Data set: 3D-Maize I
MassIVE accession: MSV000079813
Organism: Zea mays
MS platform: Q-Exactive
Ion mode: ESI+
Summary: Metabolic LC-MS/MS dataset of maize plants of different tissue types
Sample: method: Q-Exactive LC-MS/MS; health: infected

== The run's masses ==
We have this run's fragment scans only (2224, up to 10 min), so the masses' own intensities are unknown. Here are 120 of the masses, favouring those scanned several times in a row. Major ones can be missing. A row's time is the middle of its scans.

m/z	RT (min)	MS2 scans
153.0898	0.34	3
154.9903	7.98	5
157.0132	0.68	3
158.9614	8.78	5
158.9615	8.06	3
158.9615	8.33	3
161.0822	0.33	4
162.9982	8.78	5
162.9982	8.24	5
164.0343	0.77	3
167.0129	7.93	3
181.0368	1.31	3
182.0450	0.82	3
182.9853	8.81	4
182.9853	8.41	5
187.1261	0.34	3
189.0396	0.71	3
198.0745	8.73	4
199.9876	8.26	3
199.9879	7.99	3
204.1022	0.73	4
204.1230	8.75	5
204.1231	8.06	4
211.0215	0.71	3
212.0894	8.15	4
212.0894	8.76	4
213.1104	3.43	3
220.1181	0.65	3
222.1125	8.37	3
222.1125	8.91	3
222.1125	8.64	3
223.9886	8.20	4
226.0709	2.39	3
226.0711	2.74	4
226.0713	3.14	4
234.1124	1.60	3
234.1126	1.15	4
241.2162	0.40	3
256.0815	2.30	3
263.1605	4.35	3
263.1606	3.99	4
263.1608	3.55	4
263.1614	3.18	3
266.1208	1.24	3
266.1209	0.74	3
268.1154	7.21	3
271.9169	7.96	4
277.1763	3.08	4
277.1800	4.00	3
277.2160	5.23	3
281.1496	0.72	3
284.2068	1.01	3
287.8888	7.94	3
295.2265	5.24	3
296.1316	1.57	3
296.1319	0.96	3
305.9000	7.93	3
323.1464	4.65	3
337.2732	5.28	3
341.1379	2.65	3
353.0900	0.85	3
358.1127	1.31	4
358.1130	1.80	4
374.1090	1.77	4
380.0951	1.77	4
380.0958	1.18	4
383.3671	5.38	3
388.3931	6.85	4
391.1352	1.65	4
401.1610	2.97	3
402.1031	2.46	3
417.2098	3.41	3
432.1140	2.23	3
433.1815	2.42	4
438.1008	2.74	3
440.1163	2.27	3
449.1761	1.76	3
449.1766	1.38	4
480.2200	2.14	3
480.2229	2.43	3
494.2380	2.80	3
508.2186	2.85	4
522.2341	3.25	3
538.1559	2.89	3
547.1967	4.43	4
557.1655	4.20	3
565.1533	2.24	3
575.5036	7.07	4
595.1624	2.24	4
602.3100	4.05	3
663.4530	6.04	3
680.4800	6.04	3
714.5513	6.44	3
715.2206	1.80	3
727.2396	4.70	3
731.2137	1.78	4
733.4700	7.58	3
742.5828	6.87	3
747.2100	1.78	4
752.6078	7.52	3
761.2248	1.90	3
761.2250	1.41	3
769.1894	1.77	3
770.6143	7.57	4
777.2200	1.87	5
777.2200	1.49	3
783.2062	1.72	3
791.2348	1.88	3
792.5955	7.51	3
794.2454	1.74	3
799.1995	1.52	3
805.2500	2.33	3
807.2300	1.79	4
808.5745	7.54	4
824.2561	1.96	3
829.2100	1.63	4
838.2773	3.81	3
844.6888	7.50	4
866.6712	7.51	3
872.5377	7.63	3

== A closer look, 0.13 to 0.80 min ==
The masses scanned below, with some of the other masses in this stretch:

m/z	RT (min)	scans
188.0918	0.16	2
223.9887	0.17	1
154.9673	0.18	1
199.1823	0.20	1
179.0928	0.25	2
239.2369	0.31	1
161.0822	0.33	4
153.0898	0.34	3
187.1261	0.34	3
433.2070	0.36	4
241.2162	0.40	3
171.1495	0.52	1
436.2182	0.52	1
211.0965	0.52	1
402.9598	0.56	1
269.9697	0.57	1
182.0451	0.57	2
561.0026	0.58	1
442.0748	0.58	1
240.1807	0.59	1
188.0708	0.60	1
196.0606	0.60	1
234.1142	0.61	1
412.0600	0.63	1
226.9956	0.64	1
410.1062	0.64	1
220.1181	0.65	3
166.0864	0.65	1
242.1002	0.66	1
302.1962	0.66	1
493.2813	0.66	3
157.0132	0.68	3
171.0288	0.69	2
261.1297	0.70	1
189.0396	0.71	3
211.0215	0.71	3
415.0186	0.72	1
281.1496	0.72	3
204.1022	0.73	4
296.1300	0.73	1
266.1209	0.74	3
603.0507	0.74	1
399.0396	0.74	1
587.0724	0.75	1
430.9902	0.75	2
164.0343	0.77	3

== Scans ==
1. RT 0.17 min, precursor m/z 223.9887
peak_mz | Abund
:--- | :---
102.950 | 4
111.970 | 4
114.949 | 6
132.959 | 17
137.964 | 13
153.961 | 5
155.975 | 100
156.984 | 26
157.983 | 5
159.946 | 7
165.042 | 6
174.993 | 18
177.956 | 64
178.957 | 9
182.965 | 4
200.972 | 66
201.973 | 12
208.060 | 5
Likely inorganic or metal-containing ion.

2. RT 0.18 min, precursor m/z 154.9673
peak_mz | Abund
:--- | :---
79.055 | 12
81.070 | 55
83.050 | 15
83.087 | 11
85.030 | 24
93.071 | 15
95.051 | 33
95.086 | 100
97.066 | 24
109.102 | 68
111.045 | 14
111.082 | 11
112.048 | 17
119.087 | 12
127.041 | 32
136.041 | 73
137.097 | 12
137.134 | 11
No confident formula. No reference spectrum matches.

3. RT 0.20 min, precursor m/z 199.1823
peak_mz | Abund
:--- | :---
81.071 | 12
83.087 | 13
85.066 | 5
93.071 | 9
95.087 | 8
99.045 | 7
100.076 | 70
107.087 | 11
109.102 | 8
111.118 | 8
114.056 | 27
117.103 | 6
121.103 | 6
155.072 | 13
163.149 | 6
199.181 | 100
Ion formula probably C11H23N2O+.
Peak formulas, by exact mass:
  83.087 C6H11+
  93.071 C7H9+
  95.087 C7H11+
  100.076 C5H10NO+
  107.087 C8H11+
  109.102 C8H13+
  111.118 C8H15+
  117.103 C5H13N2O+
  199.181 precursor

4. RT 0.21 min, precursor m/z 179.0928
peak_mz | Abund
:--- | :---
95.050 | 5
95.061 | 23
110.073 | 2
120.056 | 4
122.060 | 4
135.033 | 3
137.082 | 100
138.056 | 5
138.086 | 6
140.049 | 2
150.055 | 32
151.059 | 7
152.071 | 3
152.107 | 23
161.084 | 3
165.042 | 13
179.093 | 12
Ion formula probably C8H11N4O+.
Peak formulas, by exact mass:
  95.050 C6H7O+
  95.061 C5H7N2+
  120.056 C6H6N3+
  137.082 C6H9N4+
  150.055 C6H6N4O+•
  179.093 precursor

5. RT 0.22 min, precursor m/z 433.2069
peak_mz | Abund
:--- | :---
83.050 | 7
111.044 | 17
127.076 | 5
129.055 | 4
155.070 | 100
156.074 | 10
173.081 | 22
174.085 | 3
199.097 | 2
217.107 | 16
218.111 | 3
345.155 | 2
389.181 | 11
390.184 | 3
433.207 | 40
[M+H]+ of C20H32O10; best candidate, uncertain: 1,4,7,14,17,20-hexaoxacyclohexacosane-8,13,21,26-tetrone, O=C1CCCCC(=O)OCCOCCOC(=O)CCCCC(=O)OCCOCCO1. Class: Carboxylic acids and derivatives.
Candidates for C20H32O10 [M+H]+, with the chance of each:
  1,4,7,14,17,20-hexaoxacyclohexacosane-8,13,21,26-tetrone, O=C1CCCCC(=O)OCCOCCOC(=O)CCCCC(=O)OCCOCCO1 (67%)
  none of these (33%)
Peak formulas, by exact mass:
  83.050 C5H7O+
  111.044 C6H7O2+
  127.076 C7H11O2+
  129.055 C6H9O3+
  155.070 C8H11O3+
  173.081 C8H13O4+
  217.107 C10H17O5+
  389.181 C18H29O9+
  433.207 precursor

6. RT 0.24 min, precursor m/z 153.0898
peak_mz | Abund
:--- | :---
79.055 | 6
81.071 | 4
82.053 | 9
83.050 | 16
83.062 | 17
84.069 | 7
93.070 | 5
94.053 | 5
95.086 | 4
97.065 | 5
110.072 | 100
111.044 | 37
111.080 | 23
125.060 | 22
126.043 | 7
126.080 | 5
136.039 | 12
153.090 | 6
Ion formula probably C9H13O2+.

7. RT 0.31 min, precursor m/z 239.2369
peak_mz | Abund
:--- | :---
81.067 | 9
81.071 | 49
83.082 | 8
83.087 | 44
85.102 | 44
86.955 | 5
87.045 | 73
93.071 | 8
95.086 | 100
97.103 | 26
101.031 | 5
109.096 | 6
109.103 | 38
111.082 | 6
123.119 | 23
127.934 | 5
[M+H-H2O]+ of C16H32O2; a weak lead is Palmitic acid, CCCCCCCCCCCCCCCC(=O)O or something close to it.

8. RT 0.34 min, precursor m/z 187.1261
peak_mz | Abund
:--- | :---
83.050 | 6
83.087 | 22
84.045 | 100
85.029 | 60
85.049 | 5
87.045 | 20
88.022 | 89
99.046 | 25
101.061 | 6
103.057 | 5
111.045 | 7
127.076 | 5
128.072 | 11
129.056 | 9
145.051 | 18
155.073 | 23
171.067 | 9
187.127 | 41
Ion formula probably C9H19N2S+. The call may need more than this one scan. Much of the strong signal is not assigned to this ion.

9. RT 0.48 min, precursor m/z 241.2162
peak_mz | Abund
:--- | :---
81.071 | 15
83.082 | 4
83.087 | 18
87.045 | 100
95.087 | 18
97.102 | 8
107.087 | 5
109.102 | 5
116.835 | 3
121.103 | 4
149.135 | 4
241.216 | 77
C15H29O2+; most likely C15H28O2 as [M+H]+. No structure assigned.
Peak formulas, by exact mass:
  87.045 C4H7O2+
  97.102 C7H13+
  107.087 C8H11+
  109.102 C8H13+
  241.216 precursor

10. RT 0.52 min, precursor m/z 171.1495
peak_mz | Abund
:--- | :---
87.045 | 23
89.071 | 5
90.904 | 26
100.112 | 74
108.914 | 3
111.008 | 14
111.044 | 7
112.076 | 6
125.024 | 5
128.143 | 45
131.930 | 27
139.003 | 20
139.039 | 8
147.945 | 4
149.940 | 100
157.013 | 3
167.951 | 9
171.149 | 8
C9H19N2O+; most likely C9H18N2O as [M+H]+. No structure assigned. Much of the strong signal is not assigned to this ion.

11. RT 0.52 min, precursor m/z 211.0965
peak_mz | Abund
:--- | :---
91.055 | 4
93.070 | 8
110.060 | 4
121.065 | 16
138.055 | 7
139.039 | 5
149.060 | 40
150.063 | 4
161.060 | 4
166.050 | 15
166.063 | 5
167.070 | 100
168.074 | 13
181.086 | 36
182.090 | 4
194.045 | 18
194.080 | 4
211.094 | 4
Ion formula C11H15O4+; adduct and structure open.
Peak formulas, by exact mass:
  93.070 C7H9+
  121.065 C8H9O+
  139.039 C7H7O3+
  149.060 C9H9O2+
  161.060 C10H9O2+
  167.070 C9H11O3+
  181.086 C10H13O3+

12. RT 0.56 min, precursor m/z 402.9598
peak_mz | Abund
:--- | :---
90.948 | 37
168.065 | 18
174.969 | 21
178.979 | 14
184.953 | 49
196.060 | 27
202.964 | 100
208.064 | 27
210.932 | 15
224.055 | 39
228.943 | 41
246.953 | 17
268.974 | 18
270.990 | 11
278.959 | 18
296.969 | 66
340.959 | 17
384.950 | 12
Likely inorganic or metal-containing ion.

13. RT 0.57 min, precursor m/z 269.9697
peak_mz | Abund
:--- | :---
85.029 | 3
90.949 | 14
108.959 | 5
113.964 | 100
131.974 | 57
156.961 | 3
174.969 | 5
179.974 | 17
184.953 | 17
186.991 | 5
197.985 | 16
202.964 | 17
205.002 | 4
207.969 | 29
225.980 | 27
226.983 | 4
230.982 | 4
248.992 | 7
Likely inorganic or metal-containing ion.

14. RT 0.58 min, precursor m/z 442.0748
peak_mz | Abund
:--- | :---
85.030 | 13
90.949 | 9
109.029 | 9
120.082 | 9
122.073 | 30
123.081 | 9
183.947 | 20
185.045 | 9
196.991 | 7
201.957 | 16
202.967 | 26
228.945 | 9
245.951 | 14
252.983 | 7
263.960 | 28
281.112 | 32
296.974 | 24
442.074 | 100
[M+K]+ of C16H21NO11; a weak lead is COc1ccc2c(c1OC)OC(OC1OC(CO)C(O)C(O)C1O)C(=O)N2O or something close to it. Class: Organooxygen compounds. Another ion of the same compound would help confirm this.
Peak formulas, by exact mass:
  85.030 C4H5O2+
  109.029 C6H5O2+
  120.082 C8H10N+
  122.073 C8H10O+•
  123.081 C8H11O+
  185.045 C8H9O5+
  252.983 C6H5O11+
  442.074 precursor

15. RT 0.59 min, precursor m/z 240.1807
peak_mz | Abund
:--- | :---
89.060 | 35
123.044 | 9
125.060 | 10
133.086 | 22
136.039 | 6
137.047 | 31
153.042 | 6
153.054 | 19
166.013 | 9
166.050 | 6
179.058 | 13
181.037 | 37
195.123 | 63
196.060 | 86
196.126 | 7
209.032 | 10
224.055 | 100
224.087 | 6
C10H26NO5+; most likely C10H22O5 as [M+NH4]+. No structure assigned. Much of the strong signal is not assigned to this ion.

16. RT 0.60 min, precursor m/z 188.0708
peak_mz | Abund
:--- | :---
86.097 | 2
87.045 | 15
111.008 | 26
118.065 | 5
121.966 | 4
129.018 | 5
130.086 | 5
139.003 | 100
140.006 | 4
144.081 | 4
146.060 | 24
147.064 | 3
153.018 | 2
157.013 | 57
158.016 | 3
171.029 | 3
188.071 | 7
Ion formula probably C11H10NO2+. Possibly formed in the source. Much of the strong signal is not assigned to this ion.

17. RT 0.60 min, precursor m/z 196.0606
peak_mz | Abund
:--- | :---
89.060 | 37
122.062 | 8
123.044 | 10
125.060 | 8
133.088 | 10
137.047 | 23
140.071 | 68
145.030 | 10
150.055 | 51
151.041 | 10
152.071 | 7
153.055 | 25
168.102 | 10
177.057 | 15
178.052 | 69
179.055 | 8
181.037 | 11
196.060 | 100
C9H10NO4+; most likely C9H9NO4 as [M+H]+. No structure assigned.
Peak formulas, by exact mass:
  123.044 C7H7O2+
  125.060 C7H9O2+
  137.047 C7H7NO2+•
  140.071 C7H10NO2+
  150.055 C8H8NO2+
  152.071 C8H10NO2+
  153.055 C8H9O3+
  181.037 C8H7NO4+•
  196.060 precursor

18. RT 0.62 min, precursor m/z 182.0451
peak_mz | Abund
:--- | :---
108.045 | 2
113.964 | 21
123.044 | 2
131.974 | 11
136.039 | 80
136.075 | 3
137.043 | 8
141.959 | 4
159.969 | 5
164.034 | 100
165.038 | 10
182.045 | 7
[M+H]+ of C8H7NO4, probably DIBOA, O=C1C(O)Oc2ccccc2N1O.
Candidates for C8H7NO4 [M+H]+, with the chance of each:
  DIBOA, O=C1C(O)Oc2ccccc2N1O (76%)
  O=C1Nc2ccc(O)cc2OC1O (4%)
  none of these (20%)
Peak formulas, by exact mass:
  136.039 C7H6NO2+
  164.034 C8H6NO3+
  182.045 precursor

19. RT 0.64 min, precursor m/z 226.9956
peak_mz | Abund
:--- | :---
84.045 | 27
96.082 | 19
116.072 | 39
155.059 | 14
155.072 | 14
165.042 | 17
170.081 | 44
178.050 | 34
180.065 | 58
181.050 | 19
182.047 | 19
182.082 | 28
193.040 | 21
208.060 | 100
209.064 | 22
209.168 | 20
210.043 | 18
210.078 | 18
Ion formula probably C7H8KO6+. Another ion of the same compound would help confirm this. Much of the strong signal is not assigned to this ion.

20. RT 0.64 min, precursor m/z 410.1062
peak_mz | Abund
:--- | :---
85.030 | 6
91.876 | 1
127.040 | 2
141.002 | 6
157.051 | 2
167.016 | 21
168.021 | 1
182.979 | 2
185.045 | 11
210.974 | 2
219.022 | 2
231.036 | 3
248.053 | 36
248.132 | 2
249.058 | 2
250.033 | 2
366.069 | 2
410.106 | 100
C16H21NNaO10+; most likely C16H21NO10 as [M+Na]+. No structure assigned. A better scan would help confirm this.
Candidates for C16H21NO10 [M+Na]+, with the chance of each:
  COc1ccc2c(c1OC)OC(OC1OC(CO)C(O)C(O)C1O)C(=O)N2 (34%)
  CON1C(=O)C(OC2OC(CO)C(O)C(O)C2O)Oc2cc(CO)ccc21 (3%)
  none of these (63%)
Peak formulas, by exact mass:
  85.030 C4H5O2+
  127.040 C6H7O3+
  185.045 C8H9O5+
  248.053 C10H11NNaO5+
  250.033 C9H9NNaO6+
  410.106 precursor

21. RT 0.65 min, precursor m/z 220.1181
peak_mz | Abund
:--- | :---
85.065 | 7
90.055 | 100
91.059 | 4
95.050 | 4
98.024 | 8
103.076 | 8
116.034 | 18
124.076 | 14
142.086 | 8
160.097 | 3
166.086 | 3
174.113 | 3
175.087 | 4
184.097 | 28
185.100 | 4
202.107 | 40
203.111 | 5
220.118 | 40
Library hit: pantothenic acid; C9H17NO5; [M+H]+; CC(C)(CO)C(O)C(=O)NCCC(=O)O. Compound class: Organic oxygen compounds / Organooxygen compounds.
Peak formulas, by exact mass:
  85.065 C5H9O+
  90.055 C3H8NO2+
  95.050 C6H7O+
  98.024 C4H4NO2+
  103.076 C5H11O2+ (piece *C(O)C(C)(C)CO)
  116.034 C4H6NO3+ (piece *C(=O)NCCC(=O)O)
  124.076 C7H10NO+
  142.086 C7H12NO2+
  160.097 C7H14NO3+ (piece *CNC(=O)C(O)C(C)(C)CO)
  166.086 C9H12NO2+
  174.113 C8H16NO3+
  184.097 C9H14NO3+
  202.107 C9H16NO4+
  220.118 precursor

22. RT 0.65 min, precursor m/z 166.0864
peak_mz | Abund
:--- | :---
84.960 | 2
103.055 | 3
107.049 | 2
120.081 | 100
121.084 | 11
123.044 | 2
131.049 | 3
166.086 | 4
[M+H]+ of Phenylalanine (C9H11NO2); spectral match. NC(Cc1ccccc1)C(=O)O. Belongs to Carboxylic acids and derivatives.
Peak formulas, by exact mass:
  103.055 C8H7+
  107.049 C7H7O+
  120.081 C8H10N+
  131.049 C9H7O+
  166.086 precursor

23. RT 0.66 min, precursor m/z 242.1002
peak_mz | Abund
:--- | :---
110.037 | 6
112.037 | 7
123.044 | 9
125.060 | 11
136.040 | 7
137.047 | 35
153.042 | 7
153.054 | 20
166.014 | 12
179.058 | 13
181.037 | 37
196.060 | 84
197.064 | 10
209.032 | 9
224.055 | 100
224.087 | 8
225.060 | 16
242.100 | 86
Appears at about the same time as scan 21, and the two masses fit one molecule, C9H17NO5, as [M+H]+ there and [M+Na]+ here. That would make the ion C9H17NNaO5+.

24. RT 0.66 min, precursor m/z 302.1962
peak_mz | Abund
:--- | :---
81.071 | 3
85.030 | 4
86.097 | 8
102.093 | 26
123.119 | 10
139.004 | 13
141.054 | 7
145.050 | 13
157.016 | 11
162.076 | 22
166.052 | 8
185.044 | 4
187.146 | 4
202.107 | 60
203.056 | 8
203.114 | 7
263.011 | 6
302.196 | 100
Ion formula probably C15H28NO5+.
Candidates for C15H27NO5 [M+H]+, with the chance of each:
  CC1(C)CC(O)CC(C)(C)N1CCOC(=O)CCC(=O)O (10%)
  CC1(C)CC(O)CC(C)(C)N1C(CCCC(=O)O)C(=O)O (in silico) (4%)
  none of these (86%)
Peak formulas, by exact mass:
  81.071 C6H9+
  86.097 C5H12N+
  141.054 C7H9O3+
  145.050 C6H9O4+
  162.076 C6H12NO4+
  202.107 C9H16NO4+
  302.196 precursor

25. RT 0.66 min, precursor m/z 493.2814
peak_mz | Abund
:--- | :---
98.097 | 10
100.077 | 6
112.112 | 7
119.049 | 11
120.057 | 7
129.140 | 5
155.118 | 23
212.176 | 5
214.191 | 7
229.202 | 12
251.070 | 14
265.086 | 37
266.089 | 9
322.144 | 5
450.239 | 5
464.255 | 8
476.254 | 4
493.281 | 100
[M+H]+ of C28H36N4O4; a weak lead is O=C1C2c3cc(ccc3OC2c2ccc(O)cc2)C2CC(O)=NCCCN1CCCCNCCCN2 or something close to it. Class: 2-arylbenzofuran flavonoids.
Candidates for C28H36N4O4 [M+H]+, with the chance of each:
  O=C1C2c3cc(ccc3OC2c2ccc(O)cc2)C2CC(O)=NCCCN1CCCCNCCCN2 (35%)
  O=C1CC2NCCCNCCCCN(CCCN1)C(=O)C=Cc1ccc(O)c(c1)Oc1ccc2cc1 (12%)
  O=C1CC2NCCCNCCCCN(CCCN1)C(=O)C1c3c(cccc32)OC1c1ccc(O)cc1 (11%)
  O=C1CC2NCCCCNCCCN(CCCN1)C(=O)C1c3cc2ccc3OC1c1ccc(O)cc1 (6%)
  none of these (36%)
Peak formulas, by exact mass:
  98.097 C6H12N+
  112.112 C7H14N+
  119.049 C8H7O+
  120.057 C8H8O+•
  155.118 C8H15N2O+
  212.176 C11H22N3O+
  214.191 C11H24N3O+
  229.202 C11H25N4O+
  251.070 C16H11O3+
  265.086 C17H13O3+
  322.144 C20H20NO3+
  450.239 C26H32N3O4+
  464.255 C27H34N3O4+
  476.254 C28H34N3O4+
  493.281 precursor

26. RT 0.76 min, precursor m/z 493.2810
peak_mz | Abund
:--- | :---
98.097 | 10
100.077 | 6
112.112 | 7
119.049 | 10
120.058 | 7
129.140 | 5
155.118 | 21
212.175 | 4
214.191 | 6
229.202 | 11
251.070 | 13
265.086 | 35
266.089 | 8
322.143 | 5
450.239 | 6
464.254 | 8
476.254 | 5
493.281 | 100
[M+H]+ of C28H36N4O4; a weak lead is O=C1C2c3cc(ccc3OC2c2ccc(O)cc2)C2CC(O)=NCCCN1CCCCNCCCN2 or something close to it. Class: 2-arylbenzofuran flavonoids.
Candidates for C28H36N4O4 [M+H]+, with the chance of each:
  O=C1C2c3cc(ccc3OC2c2ccc(O)cc2)C2CC(O)=NCCCN1CCCCNCCCN2 (35%)
  O=C1CC2NCCCNCCCCN(CCCN1)C(=O)C=Cc1ccc(O)c(c1)Oc1ccc2cc1 (12%)
  O=C1CC2NCCCNCCCCN(CCCN1)C(=O)C1c3c(cccc32)OC1c1ccc(O)cc1 (11%)
  O=C1CC2NCCCCNCCCN(CCCN1)C(=O)C1c3cc2ccc3OC1c1ccc(O)cc1 (6%)
  none of these (36%)
Peak formulas, by exact mass:
  98.097 C6H12N+
  112.112 C7H14N+
  119.049 C8H7O+
  120.058 C8H8O+•
  155.118 C8H15N2O+
  212.175 C11H22N3O+
  214.191 C11H24N3O+
  229.202 C11H25N4O+
  251.070 C16H11O3+
  265.086 C17H13O3+
  450.239 C26H32N3O4+
  464.254 C27H34N3O4+
  476.254 C28H34N3O4+
  493.281 precursor

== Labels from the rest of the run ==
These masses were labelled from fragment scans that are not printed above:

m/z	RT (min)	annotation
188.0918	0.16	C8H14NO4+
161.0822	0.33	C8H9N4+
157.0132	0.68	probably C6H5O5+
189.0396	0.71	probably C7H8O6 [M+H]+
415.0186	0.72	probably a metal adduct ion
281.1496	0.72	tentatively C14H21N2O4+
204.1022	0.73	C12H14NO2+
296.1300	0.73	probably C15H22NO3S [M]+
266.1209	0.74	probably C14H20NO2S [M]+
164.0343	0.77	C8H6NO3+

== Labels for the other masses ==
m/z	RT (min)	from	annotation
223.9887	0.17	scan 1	probably an inorganic or metal-containing ion
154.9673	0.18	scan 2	unlabelled
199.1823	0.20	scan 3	tentatively C11H23N2O+
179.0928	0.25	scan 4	tentatively C8H11N4O+
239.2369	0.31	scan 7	tentatively Palmitic acid or an isomer, C16H32O2 [M+H-H2O]+
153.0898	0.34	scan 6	tentatively C9H13O2+
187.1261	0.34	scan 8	tentatively C9H19N2S+ (the spectrum may be mixed)
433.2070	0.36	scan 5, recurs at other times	tentatively 1,4,7,14,17,20-hexaoxacyclohexacosane-8,13,21,26-tetrone, C20H32O10 [M+H]+, usually a lab contaminant (perhaps background, or a peak's tail)
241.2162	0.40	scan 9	probably C15H28O2 [M+H]+
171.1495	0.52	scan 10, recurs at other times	probably C9H18N2O [M+H]+ (the spectrum may be mixed) (perhaps background, or a peak's tail)
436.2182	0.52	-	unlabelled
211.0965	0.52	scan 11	C11H15O4+
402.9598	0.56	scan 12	probably an inorganic or metal-containing ion
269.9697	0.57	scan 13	probably an inorganic or metal-containing ion
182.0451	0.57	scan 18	likely DIBOA, C8H7NO4 [M+H]+
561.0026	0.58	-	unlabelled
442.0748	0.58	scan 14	tentatively COc1ccc2c(c1OC)OC(OC1OC(CO)C(O)C(O)C1O)C(=O)N2O or an isomer, C16H21NO11 [M+K]+
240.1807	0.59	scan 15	probably C10H22O5 [M+NH4]+ (the spectrum may be mixed)
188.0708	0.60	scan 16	tentatively C11H10NO2+ (the spectrum may be mixed)
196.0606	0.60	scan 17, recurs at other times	probably C9H9NO4 [M+H]+ (perhaps background, or a peak's tail)
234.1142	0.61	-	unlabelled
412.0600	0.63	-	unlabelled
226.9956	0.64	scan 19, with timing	probably [M+K]+ of the molecule that gives 189.0396 (C7H8O6)
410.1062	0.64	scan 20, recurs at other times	probably C16H21NO10 [M+Na]+ (perhaps background, or a peak's tail)
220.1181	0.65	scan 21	putatively pantothenic acid, C9H17NO5 [M+H]+
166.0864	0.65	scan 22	putatively Phenylalanine, C9H11NO2 [M+H]+
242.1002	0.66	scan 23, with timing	probably [M+Na]+ of the molecule that gives 220.1181 (putatively pantothenic acid)
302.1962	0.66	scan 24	tentatively C15H28NO5+
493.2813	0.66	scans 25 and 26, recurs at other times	tentatively O=C1C2c3cc(ccc3OC2c2ccc(O)cc2)C2CC(O)=NCCCN1CCCCNCCCN2 or an isomer, C28H36N4O4 [M+H]+ (perhaps background, or a peak's tail)
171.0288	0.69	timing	probably [M+H-H2O]+ of the molecule that gives 189.0396 (C7H8O6)
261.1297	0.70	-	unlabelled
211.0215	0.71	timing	probably [M+Na]+ of the molecule that gives 189.0396 (C7H8O6)
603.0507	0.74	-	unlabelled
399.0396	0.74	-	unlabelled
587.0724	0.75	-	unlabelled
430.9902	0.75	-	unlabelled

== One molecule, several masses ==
- At 0.65 min, 2 masses probably come from one molecule, putatively pantothenic acid (C9H17NO5): 220.1181 [M+H]+ and 242.1002 [M+Na]+.
- At 0.71 min, 4 masses probably come from one molecule, C7H8O6: 189.0396 [M+H]+, 211.0215 [M+Na]+, 226.9956 [M+K]+ and 171.0288 [M+H-H2O]+.